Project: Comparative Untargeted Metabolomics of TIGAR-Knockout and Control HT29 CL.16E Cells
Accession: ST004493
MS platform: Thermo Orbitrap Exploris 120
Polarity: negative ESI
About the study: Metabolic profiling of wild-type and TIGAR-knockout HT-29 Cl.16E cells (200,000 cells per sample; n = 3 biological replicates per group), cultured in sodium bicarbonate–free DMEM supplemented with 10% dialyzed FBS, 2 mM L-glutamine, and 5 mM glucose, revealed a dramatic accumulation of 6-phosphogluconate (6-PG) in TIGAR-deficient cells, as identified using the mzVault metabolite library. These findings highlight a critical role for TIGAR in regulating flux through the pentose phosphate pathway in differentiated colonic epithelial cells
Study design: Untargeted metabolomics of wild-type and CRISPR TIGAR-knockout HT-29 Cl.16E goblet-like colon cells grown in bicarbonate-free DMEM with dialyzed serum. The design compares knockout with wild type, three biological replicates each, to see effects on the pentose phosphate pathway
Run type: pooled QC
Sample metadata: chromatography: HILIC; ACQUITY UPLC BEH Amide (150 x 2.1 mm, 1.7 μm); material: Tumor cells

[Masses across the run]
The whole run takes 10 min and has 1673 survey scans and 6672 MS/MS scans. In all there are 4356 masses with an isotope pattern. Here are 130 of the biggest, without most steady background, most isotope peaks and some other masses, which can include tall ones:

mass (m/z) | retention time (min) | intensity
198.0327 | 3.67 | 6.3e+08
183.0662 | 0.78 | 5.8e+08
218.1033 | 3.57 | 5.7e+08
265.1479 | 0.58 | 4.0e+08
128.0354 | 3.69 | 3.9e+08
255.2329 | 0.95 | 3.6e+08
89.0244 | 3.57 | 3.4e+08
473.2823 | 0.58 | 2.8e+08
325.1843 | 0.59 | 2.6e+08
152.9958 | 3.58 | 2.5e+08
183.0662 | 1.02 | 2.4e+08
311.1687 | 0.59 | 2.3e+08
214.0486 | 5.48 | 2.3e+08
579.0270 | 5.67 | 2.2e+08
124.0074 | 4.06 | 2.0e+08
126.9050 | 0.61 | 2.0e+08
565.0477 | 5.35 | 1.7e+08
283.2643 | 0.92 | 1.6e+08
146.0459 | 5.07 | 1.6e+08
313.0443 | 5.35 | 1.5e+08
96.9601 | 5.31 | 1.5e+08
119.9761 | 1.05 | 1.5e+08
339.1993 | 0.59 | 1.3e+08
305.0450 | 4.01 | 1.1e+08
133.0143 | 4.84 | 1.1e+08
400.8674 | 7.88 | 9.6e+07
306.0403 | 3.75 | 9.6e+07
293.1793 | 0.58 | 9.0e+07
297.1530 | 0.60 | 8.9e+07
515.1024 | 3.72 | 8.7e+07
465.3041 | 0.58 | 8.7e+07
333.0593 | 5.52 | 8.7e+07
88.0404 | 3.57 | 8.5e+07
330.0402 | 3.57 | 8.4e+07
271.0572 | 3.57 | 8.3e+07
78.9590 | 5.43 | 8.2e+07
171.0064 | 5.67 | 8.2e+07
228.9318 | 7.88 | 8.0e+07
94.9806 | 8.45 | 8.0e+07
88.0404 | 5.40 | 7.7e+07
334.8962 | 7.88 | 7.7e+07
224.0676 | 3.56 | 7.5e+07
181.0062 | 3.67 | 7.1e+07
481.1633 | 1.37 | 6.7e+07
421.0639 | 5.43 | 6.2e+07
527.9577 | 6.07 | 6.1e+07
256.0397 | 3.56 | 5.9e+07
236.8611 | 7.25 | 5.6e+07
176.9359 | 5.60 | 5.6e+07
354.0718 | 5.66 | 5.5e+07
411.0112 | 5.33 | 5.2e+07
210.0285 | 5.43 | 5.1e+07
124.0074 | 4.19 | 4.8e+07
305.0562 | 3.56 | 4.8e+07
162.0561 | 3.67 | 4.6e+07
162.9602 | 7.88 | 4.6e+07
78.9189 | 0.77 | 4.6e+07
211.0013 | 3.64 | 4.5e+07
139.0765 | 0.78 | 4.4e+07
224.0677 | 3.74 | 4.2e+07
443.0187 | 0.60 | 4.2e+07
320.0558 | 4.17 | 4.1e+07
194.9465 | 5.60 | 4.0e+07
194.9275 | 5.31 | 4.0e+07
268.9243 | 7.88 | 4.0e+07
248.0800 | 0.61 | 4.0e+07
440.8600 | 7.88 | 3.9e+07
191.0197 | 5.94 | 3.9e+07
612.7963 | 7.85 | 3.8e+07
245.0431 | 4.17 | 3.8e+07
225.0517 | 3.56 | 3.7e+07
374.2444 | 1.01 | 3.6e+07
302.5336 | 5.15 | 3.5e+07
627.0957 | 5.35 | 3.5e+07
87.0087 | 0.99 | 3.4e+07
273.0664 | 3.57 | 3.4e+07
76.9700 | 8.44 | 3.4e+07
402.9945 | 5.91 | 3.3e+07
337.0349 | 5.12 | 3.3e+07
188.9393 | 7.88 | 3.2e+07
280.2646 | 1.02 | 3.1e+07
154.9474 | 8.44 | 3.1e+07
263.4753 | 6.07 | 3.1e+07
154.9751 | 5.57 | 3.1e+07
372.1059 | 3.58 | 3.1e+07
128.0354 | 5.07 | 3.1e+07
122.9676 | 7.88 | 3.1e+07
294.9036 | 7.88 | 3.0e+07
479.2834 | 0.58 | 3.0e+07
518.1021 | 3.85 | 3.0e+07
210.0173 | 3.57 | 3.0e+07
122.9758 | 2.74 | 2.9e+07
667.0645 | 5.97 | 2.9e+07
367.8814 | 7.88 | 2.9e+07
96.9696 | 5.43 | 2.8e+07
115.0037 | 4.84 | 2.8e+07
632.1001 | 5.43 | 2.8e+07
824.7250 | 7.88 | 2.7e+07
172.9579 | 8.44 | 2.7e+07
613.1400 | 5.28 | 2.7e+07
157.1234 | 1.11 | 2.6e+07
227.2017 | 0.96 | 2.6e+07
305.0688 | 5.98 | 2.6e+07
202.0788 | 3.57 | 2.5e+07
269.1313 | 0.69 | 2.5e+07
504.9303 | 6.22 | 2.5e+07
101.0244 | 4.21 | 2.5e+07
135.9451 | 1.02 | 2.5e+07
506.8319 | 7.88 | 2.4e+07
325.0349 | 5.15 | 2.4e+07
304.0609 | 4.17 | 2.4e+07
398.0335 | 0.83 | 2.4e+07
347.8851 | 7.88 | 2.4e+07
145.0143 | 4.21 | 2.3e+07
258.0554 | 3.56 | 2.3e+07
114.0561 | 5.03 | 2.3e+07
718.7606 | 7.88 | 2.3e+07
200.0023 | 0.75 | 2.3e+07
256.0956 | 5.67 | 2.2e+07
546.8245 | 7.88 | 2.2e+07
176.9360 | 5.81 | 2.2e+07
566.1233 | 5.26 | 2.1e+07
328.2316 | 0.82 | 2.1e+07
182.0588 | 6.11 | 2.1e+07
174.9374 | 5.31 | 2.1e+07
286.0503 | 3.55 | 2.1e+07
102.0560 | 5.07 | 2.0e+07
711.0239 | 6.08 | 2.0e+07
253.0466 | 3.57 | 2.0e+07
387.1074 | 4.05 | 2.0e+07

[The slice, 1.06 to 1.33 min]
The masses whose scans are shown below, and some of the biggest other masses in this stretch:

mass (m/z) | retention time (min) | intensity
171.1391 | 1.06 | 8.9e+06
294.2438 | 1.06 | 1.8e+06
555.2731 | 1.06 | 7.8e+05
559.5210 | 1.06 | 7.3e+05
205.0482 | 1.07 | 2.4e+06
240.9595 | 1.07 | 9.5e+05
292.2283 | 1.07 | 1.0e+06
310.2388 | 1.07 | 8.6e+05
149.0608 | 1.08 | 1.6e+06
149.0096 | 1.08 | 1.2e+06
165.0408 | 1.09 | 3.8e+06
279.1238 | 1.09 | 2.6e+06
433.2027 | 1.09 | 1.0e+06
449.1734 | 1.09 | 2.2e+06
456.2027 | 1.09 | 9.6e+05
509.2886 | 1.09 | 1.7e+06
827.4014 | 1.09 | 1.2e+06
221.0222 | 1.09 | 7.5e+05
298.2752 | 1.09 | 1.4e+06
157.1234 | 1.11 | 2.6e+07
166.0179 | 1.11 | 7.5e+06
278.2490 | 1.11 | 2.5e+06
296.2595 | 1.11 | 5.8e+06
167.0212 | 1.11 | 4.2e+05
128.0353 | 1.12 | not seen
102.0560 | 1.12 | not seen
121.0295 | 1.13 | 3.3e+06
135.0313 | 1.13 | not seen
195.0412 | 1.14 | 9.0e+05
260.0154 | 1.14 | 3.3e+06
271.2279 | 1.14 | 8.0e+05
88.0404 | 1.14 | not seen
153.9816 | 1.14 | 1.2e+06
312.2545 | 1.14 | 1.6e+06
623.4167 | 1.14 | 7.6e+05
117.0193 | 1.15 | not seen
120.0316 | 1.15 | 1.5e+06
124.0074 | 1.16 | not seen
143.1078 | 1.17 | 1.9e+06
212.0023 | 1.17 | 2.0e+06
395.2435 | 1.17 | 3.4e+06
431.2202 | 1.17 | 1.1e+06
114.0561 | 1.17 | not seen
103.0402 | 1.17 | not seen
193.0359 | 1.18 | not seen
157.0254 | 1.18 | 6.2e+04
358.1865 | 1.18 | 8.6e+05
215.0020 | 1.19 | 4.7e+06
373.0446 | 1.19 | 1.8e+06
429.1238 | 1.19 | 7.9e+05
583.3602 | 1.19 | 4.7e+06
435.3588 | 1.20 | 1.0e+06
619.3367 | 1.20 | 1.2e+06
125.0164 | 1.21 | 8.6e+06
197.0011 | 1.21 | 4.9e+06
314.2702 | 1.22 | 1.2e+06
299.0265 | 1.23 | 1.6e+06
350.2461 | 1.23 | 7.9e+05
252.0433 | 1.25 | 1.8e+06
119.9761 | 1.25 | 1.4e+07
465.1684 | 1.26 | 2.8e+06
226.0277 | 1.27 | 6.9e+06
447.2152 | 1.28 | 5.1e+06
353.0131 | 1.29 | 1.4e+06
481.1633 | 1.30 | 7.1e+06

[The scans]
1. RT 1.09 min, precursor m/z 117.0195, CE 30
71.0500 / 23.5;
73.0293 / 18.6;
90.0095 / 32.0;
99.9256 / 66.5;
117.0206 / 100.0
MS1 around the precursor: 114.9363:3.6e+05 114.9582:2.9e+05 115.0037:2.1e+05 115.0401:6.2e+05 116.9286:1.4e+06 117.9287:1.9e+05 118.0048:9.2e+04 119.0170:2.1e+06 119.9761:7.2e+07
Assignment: Precursor loses CO2 to 73.0293. Ion formula C4H5O4-; adduct and structure open.

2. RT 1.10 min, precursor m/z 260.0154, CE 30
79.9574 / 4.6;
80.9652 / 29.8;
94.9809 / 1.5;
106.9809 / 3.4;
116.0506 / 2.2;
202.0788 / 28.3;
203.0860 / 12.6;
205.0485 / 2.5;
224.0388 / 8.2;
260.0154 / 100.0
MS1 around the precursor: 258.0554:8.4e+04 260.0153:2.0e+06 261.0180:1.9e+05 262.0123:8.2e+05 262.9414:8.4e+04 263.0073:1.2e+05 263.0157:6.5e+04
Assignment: Precursor loses HCl to 224.0388.

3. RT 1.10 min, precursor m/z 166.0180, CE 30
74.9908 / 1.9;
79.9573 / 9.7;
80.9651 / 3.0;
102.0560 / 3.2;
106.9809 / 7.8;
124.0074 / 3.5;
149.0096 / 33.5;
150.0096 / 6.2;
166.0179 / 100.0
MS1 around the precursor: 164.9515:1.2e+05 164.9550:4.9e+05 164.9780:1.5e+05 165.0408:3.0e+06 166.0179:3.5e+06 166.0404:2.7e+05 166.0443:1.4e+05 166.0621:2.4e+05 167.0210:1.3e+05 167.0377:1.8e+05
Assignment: Precursor loses C2H2O to 124.0074. Fragments: 124.0074 C2H6NO3S-, 106.9809 C2H3O3S-, 102.0560 C4H8NO2-. Ion formula C4H8NO4S-; adduct and structure open.

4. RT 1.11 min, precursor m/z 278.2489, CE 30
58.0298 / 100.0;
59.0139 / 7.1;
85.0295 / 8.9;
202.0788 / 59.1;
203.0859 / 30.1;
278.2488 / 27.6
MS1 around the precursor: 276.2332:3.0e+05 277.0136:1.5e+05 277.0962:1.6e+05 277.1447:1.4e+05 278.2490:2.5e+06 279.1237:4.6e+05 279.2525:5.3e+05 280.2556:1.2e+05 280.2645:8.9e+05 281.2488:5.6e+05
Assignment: Ion formula C18H32NO-; adduct and structure open. Another ion of the same compound would help confirm this.

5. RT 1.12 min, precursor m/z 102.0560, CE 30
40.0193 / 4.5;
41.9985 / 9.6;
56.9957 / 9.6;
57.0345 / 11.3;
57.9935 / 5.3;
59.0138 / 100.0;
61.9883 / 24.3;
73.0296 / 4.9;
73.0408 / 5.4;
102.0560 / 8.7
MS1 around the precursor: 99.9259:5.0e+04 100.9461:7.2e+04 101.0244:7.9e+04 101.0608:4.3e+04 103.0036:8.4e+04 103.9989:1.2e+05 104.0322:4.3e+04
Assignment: Fragments: 59.0138 C2H3O2-, 57.9935 CNO2-, 57.0345 C3H5O-, 41.9985 CNO-. Ion formula C4H8NO2-; adduct and structure open.

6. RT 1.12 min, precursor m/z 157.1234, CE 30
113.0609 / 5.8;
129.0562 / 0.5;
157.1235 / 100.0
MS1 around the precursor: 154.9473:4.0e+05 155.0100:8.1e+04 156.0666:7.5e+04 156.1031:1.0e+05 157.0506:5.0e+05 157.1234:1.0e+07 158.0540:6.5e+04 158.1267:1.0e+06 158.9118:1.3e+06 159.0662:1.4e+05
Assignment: Tentative composition C9H17O2-.

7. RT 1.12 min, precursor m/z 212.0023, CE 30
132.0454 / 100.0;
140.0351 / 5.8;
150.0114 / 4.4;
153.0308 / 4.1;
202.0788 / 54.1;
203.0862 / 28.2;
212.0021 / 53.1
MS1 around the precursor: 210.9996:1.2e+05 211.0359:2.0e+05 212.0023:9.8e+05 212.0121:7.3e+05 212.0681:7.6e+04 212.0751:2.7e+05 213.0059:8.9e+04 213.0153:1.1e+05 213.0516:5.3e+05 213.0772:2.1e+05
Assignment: Fragments: 140.0351 C6H6NO3-, 132.0454 C8H6NO-. Ion C8H6NO4S-, likely [M-H]- of C8H7NO4S; structure open.
Possible structures for C8H7NO4S [M-H]- (probability):
- Indoxyl sulfate, O=S(=O)(O)Oc1c[nH]c2ccccc12: 20%
- 1H-indol-7-yl hydrogen sulfate, O=S(=O)(O)Oc1cccc2cc[nH]c12: 6%
- O=S(=O)(O)Oc1ccc2[nH]ccc2c1 (in silico): 3%
- something else: 71%

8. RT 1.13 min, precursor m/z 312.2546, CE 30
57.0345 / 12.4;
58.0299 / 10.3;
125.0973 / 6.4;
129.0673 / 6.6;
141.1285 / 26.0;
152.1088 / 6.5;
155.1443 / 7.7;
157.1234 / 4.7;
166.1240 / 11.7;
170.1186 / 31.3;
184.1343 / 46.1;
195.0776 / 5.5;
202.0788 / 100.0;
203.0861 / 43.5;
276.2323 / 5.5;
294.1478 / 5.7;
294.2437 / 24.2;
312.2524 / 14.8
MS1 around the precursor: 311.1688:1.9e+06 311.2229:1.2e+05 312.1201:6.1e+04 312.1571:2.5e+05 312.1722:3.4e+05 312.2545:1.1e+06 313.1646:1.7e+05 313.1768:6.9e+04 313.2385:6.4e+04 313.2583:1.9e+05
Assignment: Precursor loses H2O to 294.2437. Peaks explained: 294.2437 C18H32NO2-, 184.1343 C10H18NO2-, 170.1186 C9H16NO2-, 166.1240 C10H16NO-, 141.1285 C9H17O-, 57.0345 C3H5O-. Tentative composition C18H34NO3-.

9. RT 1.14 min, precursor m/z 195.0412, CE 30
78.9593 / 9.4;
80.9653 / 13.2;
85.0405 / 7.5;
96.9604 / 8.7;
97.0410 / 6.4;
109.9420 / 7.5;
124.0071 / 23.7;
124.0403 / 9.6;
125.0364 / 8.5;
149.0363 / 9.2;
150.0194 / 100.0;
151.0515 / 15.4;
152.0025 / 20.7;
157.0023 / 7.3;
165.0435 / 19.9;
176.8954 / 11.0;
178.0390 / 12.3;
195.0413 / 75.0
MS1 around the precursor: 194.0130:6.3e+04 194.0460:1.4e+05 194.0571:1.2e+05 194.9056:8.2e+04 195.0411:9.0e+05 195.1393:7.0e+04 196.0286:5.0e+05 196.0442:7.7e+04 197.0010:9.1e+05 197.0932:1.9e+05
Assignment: Ion formula C8H7N2O4-; adduct and structure open.

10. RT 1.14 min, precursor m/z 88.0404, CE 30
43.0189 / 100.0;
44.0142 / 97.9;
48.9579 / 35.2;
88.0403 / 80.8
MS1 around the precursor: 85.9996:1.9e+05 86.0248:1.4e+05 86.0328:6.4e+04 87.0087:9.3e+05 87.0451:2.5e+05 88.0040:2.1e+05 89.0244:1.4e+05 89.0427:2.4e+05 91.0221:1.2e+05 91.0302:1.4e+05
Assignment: Assigned ions: 44.0142 CH2NO-, 43.0189 C2H3O-. Ion formula C3H6NO2-; adduct and structure open.

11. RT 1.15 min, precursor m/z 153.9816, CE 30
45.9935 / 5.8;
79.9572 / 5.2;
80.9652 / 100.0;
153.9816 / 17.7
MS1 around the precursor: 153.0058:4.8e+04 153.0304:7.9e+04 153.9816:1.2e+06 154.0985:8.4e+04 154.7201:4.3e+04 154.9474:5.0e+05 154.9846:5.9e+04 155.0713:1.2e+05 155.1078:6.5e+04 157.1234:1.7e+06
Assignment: Ion C2H4NO5S-, likely [M-H]- of C2H5NO5S; structure open.
Possible structures for C2H5NO5S [M-H]- (probability):
- 2-nitroethanesulfonic acid, O=[N+]([O-])CCS(=O)(=O)O: 58%
- something else: 42%

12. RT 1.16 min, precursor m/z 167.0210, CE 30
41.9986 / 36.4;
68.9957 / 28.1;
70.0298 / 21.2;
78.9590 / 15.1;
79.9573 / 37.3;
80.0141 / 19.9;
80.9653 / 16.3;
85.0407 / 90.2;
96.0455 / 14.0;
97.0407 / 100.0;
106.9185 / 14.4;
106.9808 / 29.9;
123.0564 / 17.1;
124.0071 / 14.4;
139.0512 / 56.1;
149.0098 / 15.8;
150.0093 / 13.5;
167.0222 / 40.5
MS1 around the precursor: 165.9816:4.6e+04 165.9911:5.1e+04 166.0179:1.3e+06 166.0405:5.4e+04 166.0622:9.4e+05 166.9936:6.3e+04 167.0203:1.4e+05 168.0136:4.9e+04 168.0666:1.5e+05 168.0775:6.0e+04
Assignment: Precursor loses H2O to 149.0098. Tentative composition C5H3N4O3-. The call may need more than this one scan.

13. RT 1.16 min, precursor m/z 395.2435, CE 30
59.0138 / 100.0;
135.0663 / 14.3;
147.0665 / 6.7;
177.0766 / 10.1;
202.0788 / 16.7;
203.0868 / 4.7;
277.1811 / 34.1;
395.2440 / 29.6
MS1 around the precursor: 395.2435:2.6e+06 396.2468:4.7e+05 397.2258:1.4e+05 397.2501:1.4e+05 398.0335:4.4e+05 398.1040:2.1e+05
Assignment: Likely CC(C)(C)c1cc(CCC(=O)OCC(CO)(CO)CO)cc(C(C)(C)C)c1O (C22H36O6, [M-H]-).
Possible structures for C22H36O6 [M-H]- (probability):
- CC(C)(C)c1cc(CCC(=O)OCC(CO)(CO)CO)cc(C(C)(C)C)c1O: 73%
- CCCCc1cc(CCC(=O)OCC(CO)(CO)CO)cc(CCCC)c1O: 3%
- something else: 24%

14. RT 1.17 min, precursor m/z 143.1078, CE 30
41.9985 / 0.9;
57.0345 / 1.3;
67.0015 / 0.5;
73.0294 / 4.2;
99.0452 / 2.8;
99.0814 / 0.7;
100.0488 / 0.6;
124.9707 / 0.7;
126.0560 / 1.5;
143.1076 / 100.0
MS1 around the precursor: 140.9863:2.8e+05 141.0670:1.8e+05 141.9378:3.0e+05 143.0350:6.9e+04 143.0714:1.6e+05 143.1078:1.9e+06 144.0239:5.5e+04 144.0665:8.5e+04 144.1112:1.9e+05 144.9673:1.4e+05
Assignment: Assigned ions: 99.0814 C6H11O-, 99.0452 C5H7O2-, 73.0294 C3H5O2-, 57.0345 C3H5O-. Ion C8H15O2-, likely [M-H]- of C8H16O2; structure open.

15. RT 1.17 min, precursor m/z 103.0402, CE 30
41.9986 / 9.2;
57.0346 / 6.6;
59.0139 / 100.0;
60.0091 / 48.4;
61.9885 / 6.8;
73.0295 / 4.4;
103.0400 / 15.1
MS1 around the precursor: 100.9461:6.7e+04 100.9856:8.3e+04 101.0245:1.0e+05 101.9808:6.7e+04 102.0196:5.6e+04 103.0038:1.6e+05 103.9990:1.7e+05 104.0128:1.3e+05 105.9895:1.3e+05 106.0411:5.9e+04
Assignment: Fragment formulas: 73.0295 C3H5O2-, 59.0139 C2H3O2-, 57.0346 C3H5O-. Ion formula C4H7O3-; adduct and structure open.

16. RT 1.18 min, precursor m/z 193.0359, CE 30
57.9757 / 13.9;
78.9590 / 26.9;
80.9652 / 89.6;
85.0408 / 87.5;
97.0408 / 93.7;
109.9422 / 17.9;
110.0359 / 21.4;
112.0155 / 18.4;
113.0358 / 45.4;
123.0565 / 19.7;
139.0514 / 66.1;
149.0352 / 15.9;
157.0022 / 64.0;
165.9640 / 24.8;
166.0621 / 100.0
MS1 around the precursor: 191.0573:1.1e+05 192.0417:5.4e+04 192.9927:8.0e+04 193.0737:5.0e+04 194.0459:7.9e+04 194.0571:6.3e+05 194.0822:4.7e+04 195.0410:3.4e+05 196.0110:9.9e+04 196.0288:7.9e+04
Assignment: Fragments with one fitting formula: 149.0352 C7H5N2O2-, 113.0358 C4H5N2O2-, 110.0359 C4H4N3O-, 97.0408 C4H5N2O-, 85.0408 C3H5N2O-.

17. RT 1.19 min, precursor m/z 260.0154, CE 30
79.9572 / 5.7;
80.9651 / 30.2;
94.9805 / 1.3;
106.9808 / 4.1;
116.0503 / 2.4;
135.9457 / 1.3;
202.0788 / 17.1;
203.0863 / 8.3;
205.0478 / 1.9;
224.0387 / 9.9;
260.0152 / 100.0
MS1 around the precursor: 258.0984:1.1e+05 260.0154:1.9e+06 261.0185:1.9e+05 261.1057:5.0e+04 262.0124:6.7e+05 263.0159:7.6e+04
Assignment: Precursor loses HCl to 224.0387.

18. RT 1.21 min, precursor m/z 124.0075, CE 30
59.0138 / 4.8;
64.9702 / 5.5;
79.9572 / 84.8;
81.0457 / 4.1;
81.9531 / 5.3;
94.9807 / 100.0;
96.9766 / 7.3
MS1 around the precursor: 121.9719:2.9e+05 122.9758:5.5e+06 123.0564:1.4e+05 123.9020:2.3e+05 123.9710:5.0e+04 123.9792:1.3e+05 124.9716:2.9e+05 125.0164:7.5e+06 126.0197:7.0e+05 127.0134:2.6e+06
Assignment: Tentatively Taurine, NCCS(=O)(=O)O (C2H7NO3S, [M-H]-). Likely class: Organic sulfonic acids and derivatives.
Possible structures for C2H7NO3S [M-H]- (probability):
- Taurine, NCCS(=O)(=O)O: 55%
- something else: 45%

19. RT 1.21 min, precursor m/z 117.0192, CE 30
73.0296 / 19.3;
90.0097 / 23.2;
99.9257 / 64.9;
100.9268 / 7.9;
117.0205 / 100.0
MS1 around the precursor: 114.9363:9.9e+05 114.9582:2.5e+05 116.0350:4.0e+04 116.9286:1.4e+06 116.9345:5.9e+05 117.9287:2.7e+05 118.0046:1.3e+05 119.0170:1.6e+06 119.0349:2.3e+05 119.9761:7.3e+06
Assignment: Precursor loses CO2 to 73.0296. Ion formula C4H5O4-; adduct and structure open.

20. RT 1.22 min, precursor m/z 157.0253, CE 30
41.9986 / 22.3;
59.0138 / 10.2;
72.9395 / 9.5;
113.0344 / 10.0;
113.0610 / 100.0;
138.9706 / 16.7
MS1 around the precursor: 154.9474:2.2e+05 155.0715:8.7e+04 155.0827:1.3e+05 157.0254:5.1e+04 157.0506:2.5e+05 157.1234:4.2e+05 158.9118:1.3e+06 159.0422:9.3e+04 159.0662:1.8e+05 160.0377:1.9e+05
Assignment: Assigned ions: 59.0138 C2H3O2-, 41.9986 CNO-. Tentative composition C5H5N2O4-. The spectrum may be mixed.

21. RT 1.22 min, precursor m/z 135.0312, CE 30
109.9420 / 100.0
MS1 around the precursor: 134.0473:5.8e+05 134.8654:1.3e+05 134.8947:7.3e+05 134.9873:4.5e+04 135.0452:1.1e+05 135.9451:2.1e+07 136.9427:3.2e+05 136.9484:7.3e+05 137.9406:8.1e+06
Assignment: Tentative composition C5H3N4O-. Much of the strong signal is not assigned to this ion.

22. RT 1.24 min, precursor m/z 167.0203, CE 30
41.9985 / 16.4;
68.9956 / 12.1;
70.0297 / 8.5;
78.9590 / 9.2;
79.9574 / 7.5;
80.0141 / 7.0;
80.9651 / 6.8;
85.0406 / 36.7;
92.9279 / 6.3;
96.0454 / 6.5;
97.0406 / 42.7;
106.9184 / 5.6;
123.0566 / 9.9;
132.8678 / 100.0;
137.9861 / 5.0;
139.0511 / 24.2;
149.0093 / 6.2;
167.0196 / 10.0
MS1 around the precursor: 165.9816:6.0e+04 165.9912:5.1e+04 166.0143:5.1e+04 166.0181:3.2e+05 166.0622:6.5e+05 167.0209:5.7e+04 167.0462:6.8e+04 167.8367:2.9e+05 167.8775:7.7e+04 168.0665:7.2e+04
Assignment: Fragments with one fitting formula: 96.0454 C5H6NO-. The spectrum may be mixed.

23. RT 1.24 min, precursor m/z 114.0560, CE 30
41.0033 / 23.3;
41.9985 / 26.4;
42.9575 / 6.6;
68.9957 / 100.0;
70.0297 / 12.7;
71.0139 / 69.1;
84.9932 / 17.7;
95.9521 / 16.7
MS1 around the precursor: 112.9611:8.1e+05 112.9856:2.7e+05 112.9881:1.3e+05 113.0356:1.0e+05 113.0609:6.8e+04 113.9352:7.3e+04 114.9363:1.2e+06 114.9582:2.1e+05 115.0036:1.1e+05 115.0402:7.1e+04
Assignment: Fragments: 71.0139 C3H3O2-, 41.9985 CNO-, 41.0033 C2HO-. Ion formula C5H8NO2-; adduct and structure open.

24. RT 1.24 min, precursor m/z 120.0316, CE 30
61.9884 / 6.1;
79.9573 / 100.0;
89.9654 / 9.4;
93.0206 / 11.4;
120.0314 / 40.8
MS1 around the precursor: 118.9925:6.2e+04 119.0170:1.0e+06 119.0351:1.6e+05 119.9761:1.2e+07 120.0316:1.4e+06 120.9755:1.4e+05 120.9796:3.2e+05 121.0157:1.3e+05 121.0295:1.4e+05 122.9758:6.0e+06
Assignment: Tentative composition C4H2N5-. The spectrum may be mixed.

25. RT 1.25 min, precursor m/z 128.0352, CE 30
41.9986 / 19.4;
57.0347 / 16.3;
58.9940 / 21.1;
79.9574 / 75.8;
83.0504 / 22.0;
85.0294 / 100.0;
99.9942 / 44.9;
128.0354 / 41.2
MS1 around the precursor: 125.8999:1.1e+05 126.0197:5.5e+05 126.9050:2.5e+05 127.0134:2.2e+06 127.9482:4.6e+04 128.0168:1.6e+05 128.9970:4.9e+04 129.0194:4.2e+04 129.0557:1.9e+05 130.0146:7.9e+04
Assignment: Precursor loses HNCO to 85.0294. Peaks explained: 85.0294 C4H5O2-, 57.0347 C3H5O-, 41.9986 CNO-. Ion formula C5H6NO3-; adduct and structure open.

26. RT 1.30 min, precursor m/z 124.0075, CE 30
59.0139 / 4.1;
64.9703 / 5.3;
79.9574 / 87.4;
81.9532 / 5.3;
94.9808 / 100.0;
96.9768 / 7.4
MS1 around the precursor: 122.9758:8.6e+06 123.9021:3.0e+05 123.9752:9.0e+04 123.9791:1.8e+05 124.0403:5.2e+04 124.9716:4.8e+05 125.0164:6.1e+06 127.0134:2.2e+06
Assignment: Tentatively Taurine, NCCS(=O)(=O)O (C2H7NO3S, [M-H]-). Likely class: Organic sulfonic acids and derivatives.
Possible structures for C2H7NO3S [M-H]- (probability):
- Taurine, NCCS(=O)(=O)O: 55%
- something else: 45%

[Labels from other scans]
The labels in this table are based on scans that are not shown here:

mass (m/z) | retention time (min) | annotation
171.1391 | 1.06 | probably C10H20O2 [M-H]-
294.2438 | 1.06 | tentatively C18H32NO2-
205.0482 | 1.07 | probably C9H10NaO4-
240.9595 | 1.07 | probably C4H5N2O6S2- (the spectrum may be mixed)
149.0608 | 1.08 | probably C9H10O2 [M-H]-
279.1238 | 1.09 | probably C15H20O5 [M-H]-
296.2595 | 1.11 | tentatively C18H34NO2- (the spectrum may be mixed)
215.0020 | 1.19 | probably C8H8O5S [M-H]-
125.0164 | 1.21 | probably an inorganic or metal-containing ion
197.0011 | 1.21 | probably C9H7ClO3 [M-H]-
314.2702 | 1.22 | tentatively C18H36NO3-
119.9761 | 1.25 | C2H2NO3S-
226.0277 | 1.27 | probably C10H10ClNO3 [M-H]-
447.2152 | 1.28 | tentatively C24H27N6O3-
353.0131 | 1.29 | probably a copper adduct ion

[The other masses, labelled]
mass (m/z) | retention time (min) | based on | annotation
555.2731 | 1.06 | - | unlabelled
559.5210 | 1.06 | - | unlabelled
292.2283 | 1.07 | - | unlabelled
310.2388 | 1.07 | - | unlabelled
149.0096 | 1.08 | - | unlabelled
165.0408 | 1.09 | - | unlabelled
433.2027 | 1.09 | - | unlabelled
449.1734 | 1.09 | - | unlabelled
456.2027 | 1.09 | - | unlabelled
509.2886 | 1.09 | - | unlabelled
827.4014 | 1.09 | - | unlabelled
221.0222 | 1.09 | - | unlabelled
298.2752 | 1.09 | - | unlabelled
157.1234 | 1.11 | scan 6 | tentatively C9H17O2-
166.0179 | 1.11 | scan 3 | probably C4H8NO4S-
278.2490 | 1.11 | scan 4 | probably C18H32NO-
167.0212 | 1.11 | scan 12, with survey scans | probably an isotope peak of 166.0179, and not the ion that its scan alone suggests
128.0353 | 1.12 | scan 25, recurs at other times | probably C5H6NO3- (not in the survey scan, so doubtful) (perhaps background, or a peak's tail)
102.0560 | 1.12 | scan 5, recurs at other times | C4H8NO2- (not in the survey scan, so doubtful) (perhaps background, or a peak's tail)
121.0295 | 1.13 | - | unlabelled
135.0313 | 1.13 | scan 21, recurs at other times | tentatively C5H3N4O- (the spectrum may be mixed) (not in the survey scan, so doubtful) (perhaps background, or a peak's tail)
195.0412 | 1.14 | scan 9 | C8H7N2O4-
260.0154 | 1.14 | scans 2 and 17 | unlabelled
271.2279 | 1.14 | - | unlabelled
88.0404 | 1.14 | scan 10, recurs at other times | C3H6NO2- (not in the survey scan, so doubtful) (perhaps background, or a peak's tail)
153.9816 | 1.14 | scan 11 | probably C2H5NO5S [M-H]-
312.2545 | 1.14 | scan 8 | tentatively C18H34NO3-
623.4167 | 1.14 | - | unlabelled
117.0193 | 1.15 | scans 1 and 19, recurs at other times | probably C4H5O4- (not in the survey scan, so doubtful) (perhaps background, or a peak's tail)
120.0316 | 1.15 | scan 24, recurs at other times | tentatively C4H2N5- (the spectrum may be mixed) (perhaps background, or a peak's tail)
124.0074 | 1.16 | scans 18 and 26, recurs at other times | tentatively Taurine, C2H7NO3S [M-H]- (not in the survey scan, so doubtful) (perhaps background, or a peak's tail)
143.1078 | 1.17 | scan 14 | probably C8H16O2 [M-H]-
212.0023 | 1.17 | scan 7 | probably C8H7NO4S [M-H]-
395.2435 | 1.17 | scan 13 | likely CC(C)(C)c1cc(CCC(=O)OCC(CO)(CO)CO)cc(C(C)(C)C)c1O, C22H36O6 [M-H]-, usually a lab contaminant
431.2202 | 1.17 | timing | probably [M+Cl]- of the molecule that gives 395.2435 (C22H36O6), usually a lab contaminant
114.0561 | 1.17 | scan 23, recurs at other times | probably C5H8NO2- (not in the survey scan, so doubtful) (perhaps background, or a peak's tail)
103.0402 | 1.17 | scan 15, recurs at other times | C4H7O3- (not in the survey scan, so doubtful) (perhaps background, or a peak's tail)
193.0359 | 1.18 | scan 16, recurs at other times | unlabelled (perhaps background, or a peak's tail)
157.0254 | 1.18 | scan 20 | tentatively C5H5N2O4- (the spectrum may be mixed)
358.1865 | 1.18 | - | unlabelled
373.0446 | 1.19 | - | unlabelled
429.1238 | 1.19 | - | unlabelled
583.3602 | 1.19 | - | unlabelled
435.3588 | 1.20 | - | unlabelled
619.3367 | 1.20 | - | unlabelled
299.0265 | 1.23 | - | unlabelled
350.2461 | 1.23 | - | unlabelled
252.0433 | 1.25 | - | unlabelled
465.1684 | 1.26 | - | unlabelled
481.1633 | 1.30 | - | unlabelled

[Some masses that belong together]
- At 1.17 min, 2 masses probably come from one molecule, likely CC(C)(C)c1cc(CCC(=O)OCC(CO)(CO)CO)cc(C(C)(C)C)c1O (C22H36O6), usually a lab contaminant: 395.2435 [M-H]- and 431.2202 [M+Cl]-.